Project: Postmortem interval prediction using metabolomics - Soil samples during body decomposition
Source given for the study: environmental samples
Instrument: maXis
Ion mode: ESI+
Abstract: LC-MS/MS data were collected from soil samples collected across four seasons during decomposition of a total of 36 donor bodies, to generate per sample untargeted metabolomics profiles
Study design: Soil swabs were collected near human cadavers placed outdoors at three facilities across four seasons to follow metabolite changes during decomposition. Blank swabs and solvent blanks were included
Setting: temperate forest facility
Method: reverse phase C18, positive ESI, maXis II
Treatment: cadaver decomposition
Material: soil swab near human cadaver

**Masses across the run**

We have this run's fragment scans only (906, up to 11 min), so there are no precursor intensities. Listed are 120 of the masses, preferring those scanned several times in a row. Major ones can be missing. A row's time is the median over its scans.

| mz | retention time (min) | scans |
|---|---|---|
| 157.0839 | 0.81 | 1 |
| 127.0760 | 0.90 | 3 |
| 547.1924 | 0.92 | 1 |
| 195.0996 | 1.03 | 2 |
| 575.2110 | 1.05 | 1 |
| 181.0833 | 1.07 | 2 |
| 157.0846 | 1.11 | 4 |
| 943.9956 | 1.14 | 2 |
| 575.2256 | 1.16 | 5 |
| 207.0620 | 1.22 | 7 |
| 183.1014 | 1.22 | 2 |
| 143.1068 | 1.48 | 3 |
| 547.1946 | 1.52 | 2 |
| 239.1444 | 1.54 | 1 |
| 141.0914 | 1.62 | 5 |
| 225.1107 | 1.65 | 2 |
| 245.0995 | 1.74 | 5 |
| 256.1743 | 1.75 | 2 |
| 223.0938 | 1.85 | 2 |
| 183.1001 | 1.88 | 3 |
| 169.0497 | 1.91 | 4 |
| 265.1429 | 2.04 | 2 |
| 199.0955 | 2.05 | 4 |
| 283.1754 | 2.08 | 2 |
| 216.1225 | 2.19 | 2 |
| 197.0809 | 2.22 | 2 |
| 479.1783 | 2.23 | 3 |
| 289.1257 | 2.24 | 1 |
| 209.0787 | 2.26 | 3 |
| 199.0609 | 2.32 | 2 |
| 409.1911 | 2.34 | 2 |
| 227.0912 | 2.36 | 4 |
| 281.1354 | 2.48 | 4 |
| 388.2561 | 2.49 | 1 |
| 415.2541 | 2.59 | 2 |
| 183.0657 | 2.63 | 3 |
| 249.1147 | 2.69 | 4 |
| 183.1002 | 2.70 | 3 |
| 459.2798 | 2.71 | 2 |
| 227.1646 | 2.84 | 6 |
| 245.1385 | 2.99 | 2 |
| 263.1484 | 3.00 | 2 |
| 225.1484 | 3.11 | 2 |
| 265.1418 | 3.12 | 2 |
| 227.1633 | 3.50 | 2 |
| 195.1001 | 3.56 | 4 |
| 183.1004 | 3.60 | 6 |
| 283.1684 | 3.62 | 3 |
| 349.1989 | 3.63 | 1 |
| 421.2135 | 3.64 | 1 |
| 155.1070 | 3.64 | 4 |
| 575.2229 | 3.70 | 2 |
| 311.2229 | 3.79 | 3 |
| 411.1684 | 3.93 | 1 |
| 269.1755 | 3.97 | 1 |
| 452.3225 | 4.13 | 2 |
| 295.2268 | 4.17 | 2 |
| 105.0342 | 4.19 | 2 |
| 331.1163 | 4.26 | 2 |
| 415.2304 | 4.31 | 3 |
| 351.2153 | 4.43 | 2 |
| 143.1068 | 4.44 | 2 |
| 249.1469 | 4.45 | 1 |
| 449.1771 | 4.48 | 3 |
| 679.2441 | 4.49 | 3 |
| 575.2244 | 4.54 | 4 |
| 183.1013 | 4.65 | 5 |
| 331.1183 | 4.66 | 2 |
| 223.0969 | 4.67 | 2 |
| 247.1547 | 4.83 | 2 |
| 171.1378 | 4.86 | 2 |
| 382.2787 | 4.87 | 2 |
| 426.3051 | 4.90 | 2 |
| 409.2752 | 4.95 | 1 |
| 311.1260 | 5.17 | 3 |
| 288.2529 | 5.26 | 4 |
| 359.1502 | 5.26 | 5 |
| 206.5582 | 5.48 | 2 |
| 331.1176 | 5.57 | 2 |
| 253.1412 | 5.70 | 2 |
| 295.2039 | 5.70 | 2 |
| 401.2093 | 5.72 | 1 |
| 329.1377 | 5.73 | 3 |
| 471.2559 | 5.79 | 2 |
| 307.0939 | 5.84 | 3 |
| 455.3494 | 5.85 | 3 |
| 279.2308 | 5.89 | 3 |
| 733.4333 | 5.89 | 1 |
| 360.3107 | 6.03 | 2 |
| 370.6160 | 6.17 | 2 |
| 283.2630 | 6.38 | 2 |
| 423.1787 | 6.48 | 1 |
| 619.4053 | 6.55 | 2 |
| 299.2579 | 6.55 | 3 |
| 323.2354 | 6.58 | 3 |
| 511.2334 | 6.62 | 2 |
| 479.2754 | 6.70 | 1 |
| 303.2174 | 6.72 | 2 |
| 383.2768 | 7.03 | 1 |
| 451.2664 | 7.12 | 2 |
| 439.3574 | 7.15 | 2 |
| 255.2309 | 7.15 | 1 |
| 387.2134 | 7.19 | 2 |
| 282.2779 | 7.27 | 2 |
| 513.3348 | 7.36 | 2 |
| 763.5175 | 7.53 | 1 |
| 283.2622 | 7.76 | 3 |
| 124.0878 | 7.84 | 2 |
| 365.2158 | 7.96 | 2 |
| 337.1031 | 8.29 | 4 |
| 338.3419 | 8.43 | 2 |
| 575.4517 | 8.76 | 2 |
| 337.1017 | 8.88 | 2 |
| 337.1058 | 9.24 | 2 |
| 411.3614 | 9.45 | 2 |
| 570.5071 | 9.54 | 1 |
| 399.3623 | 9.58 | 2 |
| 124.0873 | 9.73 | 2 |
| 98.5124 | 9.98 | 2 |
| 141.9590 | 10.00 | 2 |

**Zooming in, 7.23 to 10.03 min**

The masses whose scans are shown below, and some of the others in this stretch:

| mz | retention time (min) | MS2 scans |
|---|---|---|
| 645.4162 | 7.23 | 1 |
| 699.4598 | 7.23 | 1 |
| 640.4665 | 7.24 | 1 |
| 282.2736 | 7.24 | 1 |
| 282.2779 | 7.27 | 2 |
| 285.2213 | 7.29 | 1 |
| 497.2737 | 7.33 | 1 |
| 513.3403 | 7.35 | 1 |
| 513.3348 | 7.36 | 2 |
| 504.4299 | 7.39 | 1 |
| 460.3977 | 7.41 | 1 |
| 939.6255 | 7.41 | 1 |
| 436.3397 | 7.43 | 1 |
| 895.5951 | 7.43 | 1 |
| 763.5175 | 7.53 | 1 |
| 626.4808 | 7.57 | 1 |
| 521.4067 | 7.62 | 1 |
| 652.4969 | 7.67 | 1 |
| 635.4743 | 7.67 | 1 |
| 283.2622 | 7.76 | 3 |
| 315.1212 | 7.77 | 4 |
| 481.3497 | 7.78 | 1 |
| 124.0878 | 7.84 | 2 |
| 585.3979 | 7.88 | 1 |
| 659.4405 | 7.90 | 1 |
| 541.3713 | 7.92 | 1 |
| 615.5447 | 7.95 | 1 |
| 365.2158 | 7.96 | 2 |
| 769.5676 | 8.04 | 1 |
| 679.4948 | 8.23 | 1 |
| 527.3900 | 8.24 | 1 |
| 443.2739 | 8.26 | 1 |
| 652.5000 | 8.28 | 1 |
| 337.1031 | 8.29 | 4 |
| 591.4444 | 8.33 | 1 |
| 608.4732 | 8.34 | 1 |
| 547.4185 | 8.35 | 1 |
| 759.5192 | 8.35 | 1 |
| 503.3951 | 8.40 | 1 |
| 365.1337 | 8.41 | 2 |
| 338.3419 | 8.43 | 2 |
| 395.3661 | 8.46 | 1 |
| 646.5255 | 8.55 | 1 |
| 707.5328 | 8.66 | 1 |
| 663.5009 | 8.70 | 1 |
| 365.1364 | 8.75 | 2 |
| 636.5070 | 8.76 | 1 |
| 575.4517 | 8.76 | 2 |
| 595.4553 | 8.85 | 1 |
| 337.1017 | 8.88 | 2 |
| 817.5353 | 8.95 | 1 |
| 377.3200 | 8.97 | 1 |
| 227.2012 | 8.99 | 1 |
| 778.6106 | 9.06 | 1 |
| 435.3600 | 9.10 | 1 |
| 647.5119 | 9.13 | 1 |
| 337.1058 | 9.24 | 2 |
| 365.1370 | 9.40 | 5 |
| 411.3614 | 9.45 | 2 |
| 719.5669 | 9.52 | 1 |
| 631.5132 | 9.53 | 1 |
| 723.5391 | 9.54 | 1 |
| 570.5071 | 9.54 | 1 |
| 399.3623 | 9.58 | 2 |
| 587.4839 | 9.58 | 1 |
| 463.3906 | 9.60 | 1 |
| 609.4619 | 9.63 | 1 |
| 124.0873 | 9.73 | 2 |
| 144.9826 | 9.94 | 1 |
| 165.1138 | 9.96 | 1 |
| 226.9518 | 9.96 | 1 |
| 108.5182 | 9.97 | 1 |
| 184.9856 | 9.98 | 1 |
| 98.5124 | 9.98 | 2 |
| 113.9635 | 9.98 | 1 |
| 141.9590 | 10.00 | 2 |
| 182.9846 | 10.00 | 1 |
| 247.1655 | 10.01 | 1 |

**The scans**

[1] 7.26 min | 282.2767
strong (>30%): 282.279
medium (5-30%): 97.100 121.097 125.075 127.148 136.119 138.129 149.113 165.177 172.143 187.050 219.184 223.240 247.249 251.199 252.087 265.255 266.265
The ion is C18H36NO+. This scan alone may not settle the call.

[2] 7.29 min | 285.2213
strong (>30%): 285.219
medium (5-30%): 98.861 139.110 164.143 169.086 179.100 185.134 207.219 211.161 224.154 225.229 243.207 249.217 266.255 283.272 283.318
Tentative composition C18H30NaO+. This ion alone may not settle the call.

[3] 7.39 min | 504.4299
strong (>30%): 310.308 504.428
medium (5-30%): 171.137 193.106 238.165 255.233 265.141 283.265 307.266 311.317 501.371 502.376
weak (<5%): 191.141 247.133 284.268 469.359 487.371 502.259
Formula candidates: C28H58NO6+, score 0.10.

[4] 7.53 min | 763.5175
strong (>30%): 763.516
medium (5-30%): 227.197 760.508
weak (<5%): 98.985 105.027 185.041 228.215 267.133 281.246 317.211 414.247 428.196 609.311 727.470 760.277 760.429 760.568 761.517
Tentative composition C38H76NaO13+. This ion alone may not settle the call.

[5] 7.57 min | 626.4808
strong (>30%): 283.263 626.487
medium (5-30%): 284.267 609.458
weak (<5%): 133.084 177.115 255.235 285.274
Tentatively CCCCCCCCCCCCCCCC(=O)OCCOCCOCCOCCOCCOCCOCCOCCO or a related isomer (C32H64O10, [M+NH4]+).
Peaks:
- 283.263 C18H35O2+
- 609.458 C32H65O10+ (NH3 lost)
- 626.487 C32H68NO10+ (precursor)

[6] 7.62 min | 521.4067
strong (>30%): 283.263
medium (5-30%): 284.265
Tentatively CCCCCCCCCCCCCCCC(=O)OCCOCCOCCOCCOCCOCCO or a related isomer (C28H56O8, [M+H]+). Class: Fatty Acyls.
Peaks:
- 283.263 C18H35O2+

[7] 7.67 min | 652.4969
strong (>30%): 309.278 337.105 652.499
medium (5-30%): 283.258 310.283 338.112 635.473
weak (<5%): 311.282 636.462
Tentatively CCCCCCCCC=CCCCCCCCC(=O)OCCOCCOCCOCCOCCOCCOCCOCCO or a related isomer (C34H66O10, [M+NH4]+). Class: Fatty Acyls.
Peaks:
- 309.278 C20H37O2+
- 635.473 C34H67O10+ (NH3 lost)
- 636.462 C33H66NO10+ (CH4 lost)
- 652.499 C34H70NO10+ (precursor)

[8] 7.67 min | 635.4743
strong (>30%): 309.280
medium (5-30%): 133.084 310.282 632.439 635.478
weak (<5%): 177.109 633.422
Comes out with scan 7, and the two masses fit one molecule, C34H66O10, as [M+NH4]+ there and [M+H]+ here. Tentatively CCCCCCCCC=CCCCCCCCC(=O)OCCOCCOCCOCCOCCOCCOCCOCCO or a related isomer (C34H66O10, [M+H]+).
Peaks:
- 309.280 C20H37O2+
- 635.478 C34H67O10+ (precursor)

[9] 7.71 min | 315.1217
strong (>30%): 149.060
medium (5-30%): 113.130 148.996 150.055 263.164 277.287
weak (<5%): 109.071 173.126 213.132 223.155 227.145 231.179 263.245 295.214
Tentatively Diethylene glycol dibenzoate, O=C(OCCOCCOC(=O)c1ccccc1)c1ccccc1 (C18H18O5, [M+H]+). This scan alone may not settle the call.
Possible structures for C18H18O5 [M+H]+ (probability):
- 0.50 Diethylene glycol dibenzoate, O=C(OCCOCCOC(=O)c1ccccc1)c1ccccc1
- 0.50 other
Peaks:
- 149.060 C9H9O2+ (C9H10O3 lost)
- 227.145 C16H19O+ (C2O4 lost)

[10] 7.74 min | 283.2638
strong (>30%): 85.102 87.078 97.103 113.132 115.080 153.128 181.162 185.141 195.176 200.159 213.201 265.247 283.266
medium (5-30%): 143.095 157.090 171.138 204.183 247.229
The ion is C18H35O2+. This scan alone may not settle the call. Some main peaks are unassigned, so the spectrum may be mixed.

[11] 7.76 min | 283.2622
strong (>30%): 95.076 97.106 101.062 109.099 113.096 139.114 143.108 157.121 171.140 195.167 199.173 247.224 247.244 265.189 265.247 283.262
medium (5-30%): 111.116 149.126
Tentative composition C18H35O2+. Some main peaks are unassigned, so the spectrum may be mixed.

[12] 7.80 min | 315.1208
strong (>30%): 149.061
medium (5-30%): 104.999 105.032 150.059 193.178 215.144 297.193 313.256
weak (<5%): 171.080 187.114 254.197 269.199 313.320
Likely Diethylene glycol dibenzoate, O=C(OCCOCCOC(=O)c1ccccc1)c1ccccc1 (C18H18O5, [M+H]+). This scan alone may not settle the call.
Possible structures for C18H18O5 [M+H]+ (probability):
- 0.87 Diethylene glycol dibenzoate, O=C(OCCOCCOC(=O)c1ccccc1)c1ccccc1
- 0.13 other
Peaks:
- 105.032 C7H5O+ benzoyl
- 149.061 C9H9O2+ (piece *CCOC(=O)c1ccccc1)
- 215.144 C15H19O+ (C3O4 lost)

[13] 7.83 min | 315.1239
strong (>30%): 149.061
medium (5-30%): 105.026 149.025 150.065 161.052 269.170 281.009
Likely Diethylene glycol dibenzoate, O=C(OCCOCCOC(=O)c1ccccc1)c1ccccc1 (C18H18O5, [M+H]+). This scan alone may not settle the call.
Possible structures for C18H18O5 [M+H]+ (probability):
- 0.75 Diethylene glycol dibenzoate, O=C(OCCOCCOC(=O)c1ccccc1)c1ccccc1
- 0.25 other
Peaks:
- 149.061 C9H9O2+ (piece *CCOC(=O)c1ccccc1)

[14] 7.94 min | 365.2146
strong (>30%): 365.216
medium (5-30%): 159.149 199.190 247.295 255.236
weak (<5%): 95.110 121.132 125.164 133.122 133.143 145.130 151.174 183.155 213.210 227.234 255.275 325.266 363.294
Small ions: 133.143 C5H17N4+, 133.122 C7H17O2+.

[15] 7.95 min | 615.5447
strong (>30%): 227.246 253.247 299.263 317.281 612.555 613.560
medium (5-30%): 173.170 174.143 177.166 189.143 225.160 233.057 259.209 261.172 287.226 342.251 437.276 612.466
No annotation.

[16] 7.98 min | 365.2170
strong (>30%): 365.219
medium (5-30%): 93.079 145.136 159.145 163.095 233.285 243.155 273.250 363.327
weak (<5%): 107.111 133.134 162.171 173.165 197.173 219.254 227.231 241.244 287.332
Small ions: 162.171 C6H20N5+, 133.134 C6H17N2O+.

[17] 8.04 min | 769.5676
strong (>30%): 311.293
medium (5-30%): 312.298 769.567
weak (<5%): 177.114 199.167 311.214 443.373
Tentatively CCCCCCCCCCCCCCCCCC(=O)OCCOCCOCCOCCOCCOCCOCCOCCOCCOCCOCCO or a related isomer (C40H80O13, [M+H]+).
Peaks:
- 311.293 C20H39O2+
- 769.567 C40H81O13+ (precursor)

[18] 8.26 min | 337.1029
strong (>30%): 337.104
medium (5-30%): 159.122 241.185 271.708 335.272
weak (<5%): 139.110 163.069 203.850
The ion is C18H18NaO5+. This ion alone may not settle the call.

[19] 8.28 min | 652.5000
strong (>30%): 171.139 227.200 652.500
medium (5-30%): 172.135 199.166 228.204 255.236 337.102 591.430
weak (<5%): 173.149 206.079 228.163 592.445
Tentatively CCCCCCCCCCCC(=O)OCCOCCOCCOCCOCCOCCOCCOC(=O)CCCCCCC or a related isomer (C34H66O10, [M+NH4]+). Class: Fatty Acyls.
Peaks:
- 171.139 C10H19O2+
- 227.200 C14H27O2+
- 652.500 C34H70NO10+ (precursor)

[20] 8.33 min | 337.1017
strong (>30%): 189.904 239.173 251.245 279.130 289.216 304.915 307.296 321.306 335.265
The ion is C18H18NaO5+. This ion alone may not settle the call.

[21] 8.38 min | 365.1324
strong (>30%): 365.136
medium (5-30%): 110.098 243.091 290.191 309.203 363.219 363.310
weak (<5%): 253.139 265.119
Tentative composition C20H22NaO5+. This ion alone may not settle the call.

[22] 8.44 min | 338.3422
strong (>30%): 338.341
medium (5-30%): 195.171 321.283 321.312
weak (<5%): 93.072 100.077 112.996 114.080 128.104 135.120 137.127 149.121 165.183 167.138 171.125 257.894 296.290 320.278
Tentative composition C22H44NO+. This scan alone may not settle the call.

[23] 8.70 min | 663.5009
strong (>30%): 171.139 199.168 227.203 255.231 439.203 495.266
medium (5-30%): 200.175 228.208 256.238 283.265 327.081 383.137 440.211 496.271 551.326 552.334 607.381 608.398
Tentative composition C36H71O10+. This ion alone may not settle the call.
Peaks:
- 171.139 C10H19O2+
- 199.168 C12H23O2+
- 227.203 C14H27O2+
- 255.231 C16H31O2+
- 283.265 C18H35O2+

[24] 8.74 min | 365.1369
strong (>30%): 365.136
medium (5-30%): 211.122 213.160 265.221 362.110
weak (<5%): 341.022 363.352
Tentative composition C20H22NaO5+. This ion alone may not settle the call.

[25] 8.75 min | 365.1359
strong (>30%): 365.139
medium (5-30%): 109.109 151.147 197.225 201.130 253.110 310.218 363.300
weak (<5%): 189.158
Tentative composition C20H22NaO5+. This ion alone may not settle the call.

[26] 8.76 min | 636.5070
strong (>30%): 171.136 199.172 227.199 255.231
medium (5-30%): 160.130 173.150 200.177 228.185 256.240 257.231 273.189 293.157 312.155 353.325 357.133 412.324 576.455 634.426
Likely formula C34H66O9 ([M+NH4]+, ion C34H70NO9+). This scan alone may not settle the call.
Possible structures for C34H66O9 [M+NH4]+ (probability):
- 0.15 CCCCCCCCCCCCCC(=O)OCCOCCOCCOCCOCCOCCOC(=O)CCCCCCC (in silico)
- 0.85 other
Peaks:
- 171.136 C10H19O2+
- 227.199 C14H27O2+
- 255.231 C16H31O2+
- 293.157 C13H25O7+

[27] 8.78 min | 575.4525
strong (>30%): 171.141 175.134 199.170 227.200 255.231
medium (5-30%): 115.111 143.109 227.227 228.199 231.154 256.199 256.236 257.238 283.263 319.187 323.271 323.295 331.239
Tentatively CCCCCCCCCCCC(=O)OCCOCCOCCOCCOCCOC(=O)CCCCCCCCC or a related isomer (C32H62O8, [M+H]+). This scan alone may not settle the call.
Peaks:
- 115.111 C7H15O+
- 175.134 C9H19O3+
- 199.170 C12H23O2+
- 227.200 C14H27O2+
- 255.231 C16H31O2+
- 283.263 C18H35O2+
- 323.295 C21H39O2+

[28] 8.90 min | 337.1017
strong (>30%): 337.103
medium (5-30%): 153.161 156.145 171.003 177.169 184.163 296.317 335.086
Tentative composition C18H18NaO5+. This ion alone may not settle the call.

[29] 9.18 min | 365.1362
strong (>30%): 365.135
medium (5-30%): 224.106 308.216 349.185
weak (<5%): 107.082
Tentative composition C20H22NaO5+. This ion alone may not settle the call.

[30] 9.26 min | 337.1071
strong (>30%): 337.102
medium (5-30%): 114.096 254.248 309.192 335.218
The ion is C18H18NaO5+. This ion alone may not settle the call.

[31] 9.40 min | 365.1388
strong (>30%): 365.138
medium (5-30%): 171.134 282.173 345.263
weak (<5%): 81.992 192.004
The ion is C20H22NaO5+. This ion alone may not settle the call.

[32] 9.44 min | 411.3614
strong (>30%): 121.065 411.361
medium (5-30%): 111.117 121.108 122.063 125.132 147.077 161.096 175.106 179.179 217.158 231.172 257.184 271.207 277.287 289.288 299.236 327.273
Tentative composition C29H47O+.
Possible structures for C29H46O [M+H]+ (probability):
- 0.09 CCC(CCC(C)C1CCC2C3CC(=O)C4=CC=CCC4(C)C3CCC12C)C(C)C
- 0.07 CCCCC1CCC(CCC2CCC3CC(c4ccc(OC)cc4)CCC3C2)CC1
- 0.06 stigmast-1,4-dien-3-one, CCC(CCC(C)C1CCC2C3CCC4=CC(=O)C=CC4(C)C3CCC12C)C(C)C
- 0.06 CCCCCCC1CCC(C2CCC3CC(c4ccc(OC)cc4)CCC3C2)CC1
- 0.04 CCCCCCC1CCC2CC(C3CCC(c4ccc(OC)cc4)CC3)CCC2C1
- 0.68 other
Peaks:
- 111.117 C8H15+
- 121.065 C8H9O+
- 125.132 C9H17+
- 161.096 C11H13O+
- 179.179 C13H23+
- 217.158 C15H21O+ (C14H26 lost)
- 231.172 C16H23O+ (C13H24 lost)
- 271.207 C19H27O+ (C10H20 lost)
- 277.287 C20H37+ (C9H10O lost)
- 289.288 C21H37+ (C8H10O lost)
- 299.236 C21H31O+ (C8H16 lost)
- 411.361 C29H47O+ (precursor)

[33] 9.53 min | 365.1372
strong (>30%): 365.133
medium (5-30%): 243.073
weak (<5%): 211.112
Tentative composition C20H22NaO5+. This ion alone may not settle the call.

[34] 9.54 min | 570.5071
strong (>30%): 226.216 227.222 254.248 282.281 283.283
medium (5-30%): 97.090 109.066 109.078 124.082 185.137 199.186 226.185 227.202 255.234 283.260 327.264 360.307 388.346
Tentative composition C34H68NO5+.
Peaks:
- 109.066 C7H9O+
- 226.216 C14H28NO+
- 227.202 C14H27O2+
- 254.248 C16H32NO+
- 255.234 C16H31O2+
- 282.281 C18H36NO+
- 283.260 C18H35O2+
- 360.307 C20H42NO4+
- 388.346 C22H46NO4+ (C12H22O lost)

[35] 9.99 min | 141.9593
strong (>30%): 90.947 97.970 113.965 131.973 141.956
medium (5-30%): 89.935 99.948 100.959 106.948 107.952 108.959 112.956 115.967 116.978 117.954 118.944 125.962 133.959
Likely inorganic or metal-containing ion.

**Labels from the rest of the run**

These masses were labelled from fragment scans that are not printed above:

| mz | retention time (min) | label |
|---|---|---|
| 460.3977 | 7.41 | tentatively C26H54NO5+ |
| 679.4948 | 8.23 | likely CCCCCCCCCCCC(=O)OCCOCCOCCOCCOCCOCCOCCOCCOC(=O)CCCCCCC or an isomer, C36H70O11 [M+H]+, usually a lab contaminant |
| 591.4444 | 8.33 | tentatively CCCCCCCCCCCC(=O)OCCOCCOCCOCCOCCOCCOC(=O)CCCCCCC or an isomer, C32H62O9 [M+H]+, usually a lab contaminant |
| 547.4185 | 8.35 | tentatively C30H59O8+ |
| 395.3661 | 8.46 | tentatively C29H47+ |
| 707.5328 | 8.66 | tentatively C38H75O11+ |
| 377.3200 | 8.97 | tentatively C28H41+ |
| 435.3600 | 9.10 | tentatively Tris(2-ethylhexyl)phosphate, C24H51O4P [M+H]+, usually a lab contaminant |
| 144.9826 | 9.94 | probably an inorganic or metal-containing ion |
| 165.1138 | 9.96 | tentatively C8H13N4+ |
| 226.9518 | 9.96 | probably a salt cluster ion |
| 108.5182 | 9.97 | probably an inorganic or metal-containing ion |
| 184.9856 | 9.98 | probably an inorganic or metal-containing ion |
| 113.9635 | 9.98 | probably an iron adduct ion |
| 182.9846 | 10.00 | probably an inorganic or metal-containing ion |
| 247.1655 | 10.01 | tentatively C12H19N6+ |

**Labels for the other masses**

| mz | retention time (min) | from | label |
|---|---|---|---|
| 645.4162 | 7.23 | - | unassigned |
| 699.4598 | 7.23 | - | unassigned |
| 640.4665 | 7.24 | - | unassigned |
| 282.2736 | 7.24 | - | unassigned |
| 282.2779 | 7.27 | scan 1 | probably C18H36NO+ |
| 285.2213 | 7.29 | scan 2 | tentatively C18H30NaO+ |
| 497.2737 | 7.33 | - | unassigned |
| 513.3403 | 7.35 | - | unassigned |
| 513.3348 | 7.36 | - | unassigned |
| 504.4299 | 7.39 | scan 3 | unassigned |
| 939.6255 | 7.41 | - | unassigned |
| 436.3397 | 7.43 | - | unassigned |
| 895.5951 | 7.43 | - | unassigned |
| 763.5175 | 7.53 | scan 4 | tentatively C38H76NaO13+ |
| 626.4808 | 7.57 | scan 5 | tentatively CCCCCCCCCCCCCCCC(=O)OCCOCCOCCOCCOCCOCCOCCOCCO or an isomer, C32H64O10 [M+NH4]+, usually a lab contaminant |
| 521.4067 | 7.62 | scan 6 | tentatively CCCCCCCCCCCCCCCC(=O)OCCOCCOCCOCCOCCOCCO or an isomer, C28H56O8 [M+H]+, usually a lab contaminant |
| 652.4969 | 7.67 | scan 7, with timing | probably [M+NH4]+ of the molecule that gives 635.4743 (C34H66O10), usually a lab contaminant |
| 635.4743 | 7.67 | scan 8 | tentatively CCCCCCCCC=CCCCCCCCC(=O)OCCOCCOCCOCCOCCOCCOCCOCCO or an isomer, C34H66O10 [M+H]+, usually a lab contaminant |
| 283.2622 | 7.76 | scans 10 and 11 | probably C18H35O2+ (the spectrum may be mixed) |
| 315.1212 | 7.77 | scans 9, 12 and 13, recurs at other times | likely Diethylene glycol dibenzoate, C18H18O5 [M+H]+, usually a lab contaminant (perhaps background, or a peak's tail) |
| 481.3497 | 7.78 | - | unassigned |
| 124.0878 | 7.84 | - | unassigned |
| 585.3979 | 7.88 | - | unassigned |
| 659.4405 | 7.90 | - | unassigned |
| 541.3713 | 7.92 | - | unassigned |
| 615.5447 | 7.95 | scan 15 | unassigned |
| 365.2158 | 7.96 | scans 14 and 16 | unassigned |
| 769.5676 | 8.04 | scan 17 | tentatively CCCCCCCCCCCCCCCCCC(=O)OCCOCCOCCOCCOCCOCCOCCOCCOCCOCCOCCO or an isomer, C40H80O13 [M+H]+, usually a lab contaminant |
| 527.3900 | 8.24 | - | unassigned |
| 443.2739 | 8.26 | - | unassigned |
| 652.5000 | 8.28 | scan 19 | tentatively CCCCCCCCCCCC(=O)OCCOCCOCCOCCOCCOCCOCCOC(=O)CCCCCCC or an isomer, C34H66O10 [M+NH4]+, usually a lab contaminant |
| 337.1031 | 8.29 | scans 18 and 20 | probably C18H18NaO5+ |
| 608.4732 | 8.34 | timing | probably [M+NH4]+ of the molecule that gives 591.4444 (C32H62O9), usually a lab contaminant |
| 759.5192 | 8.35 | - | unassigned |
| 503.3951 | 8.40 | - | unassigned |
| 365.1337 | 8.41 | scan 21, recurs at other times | tentatively C20H22NaO5+ (perhaps background, or a peak's tail) |
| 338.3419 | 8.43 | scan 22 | tentatively C22H44NO+ |
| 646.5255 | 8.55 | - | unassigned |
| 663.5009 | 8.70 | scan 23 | tentatively C36H71O10+ |
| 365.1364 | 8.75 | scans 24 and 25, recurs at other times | tentatively C20H22NaO5+ (perhaps background, or a peak's tail) |
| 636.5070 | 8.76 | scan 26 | probably C34H66O9 [M+NH4]+ |
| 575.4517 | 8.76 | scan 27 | tentatively CCCCCCCCCCCC(=O)OCCOCCOCCOCCOCCOC(=O)CCCCCCCCC or an isomer, C32H62O8 [M+H]+, usually a lab contaminant |
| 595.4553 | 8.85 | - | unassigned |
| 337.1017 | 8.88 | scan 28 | tentatively C18H18NaO5+ |
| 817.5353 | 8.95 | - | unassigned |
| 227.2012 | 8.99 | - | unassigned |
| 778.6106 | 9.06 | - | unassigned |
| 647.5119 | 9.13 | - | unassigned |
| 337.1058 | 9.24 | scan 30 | probably C18H18NaO5+ |
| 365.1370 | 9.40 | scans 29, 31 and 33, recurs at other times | tentatively C20H22NaO5+ (perhaps background, or a peak's tail) |
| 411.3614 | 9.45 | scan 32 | tentatively C29H47O+ |
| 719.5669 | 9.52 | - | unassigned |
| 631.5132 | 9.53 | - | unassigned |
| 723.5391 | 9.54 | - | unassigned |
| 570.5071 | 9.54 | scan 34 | tentatively C34H68NO5+ |
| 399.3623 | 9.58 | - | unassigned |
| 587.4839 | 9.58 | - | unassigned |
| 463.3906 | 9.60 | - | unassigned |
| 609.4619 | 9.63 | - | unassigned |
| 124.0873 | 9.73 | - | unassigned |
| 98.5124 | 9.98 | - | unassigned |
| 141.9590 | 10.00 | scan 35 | probably an inorganic or metal-containing ion |

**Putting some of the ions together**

- At 7.67 min, 2 masses probably come from one molecule, tentatively CCCCCCCCC=CCCCCCCCC(=O)OCCOCCOCCOCCOCCOCCOCCOCCO or an isomer (C34H66O10), usually a lab contaminant: 635.4743 [M+H]+ and 652.4969 [M+NH4]+.
- At 8.33 min, 2 masses probably come from one molecule, tentatively CCCCCCCCCCCC(=O)OCCOCCOCCOCCOCCOCCOC(=O)CCCCCCC or an isomer (C32H62O9), usually a lab contaminant: 591.4444 [M+H]+ and 608.4732 [M+NH4]+.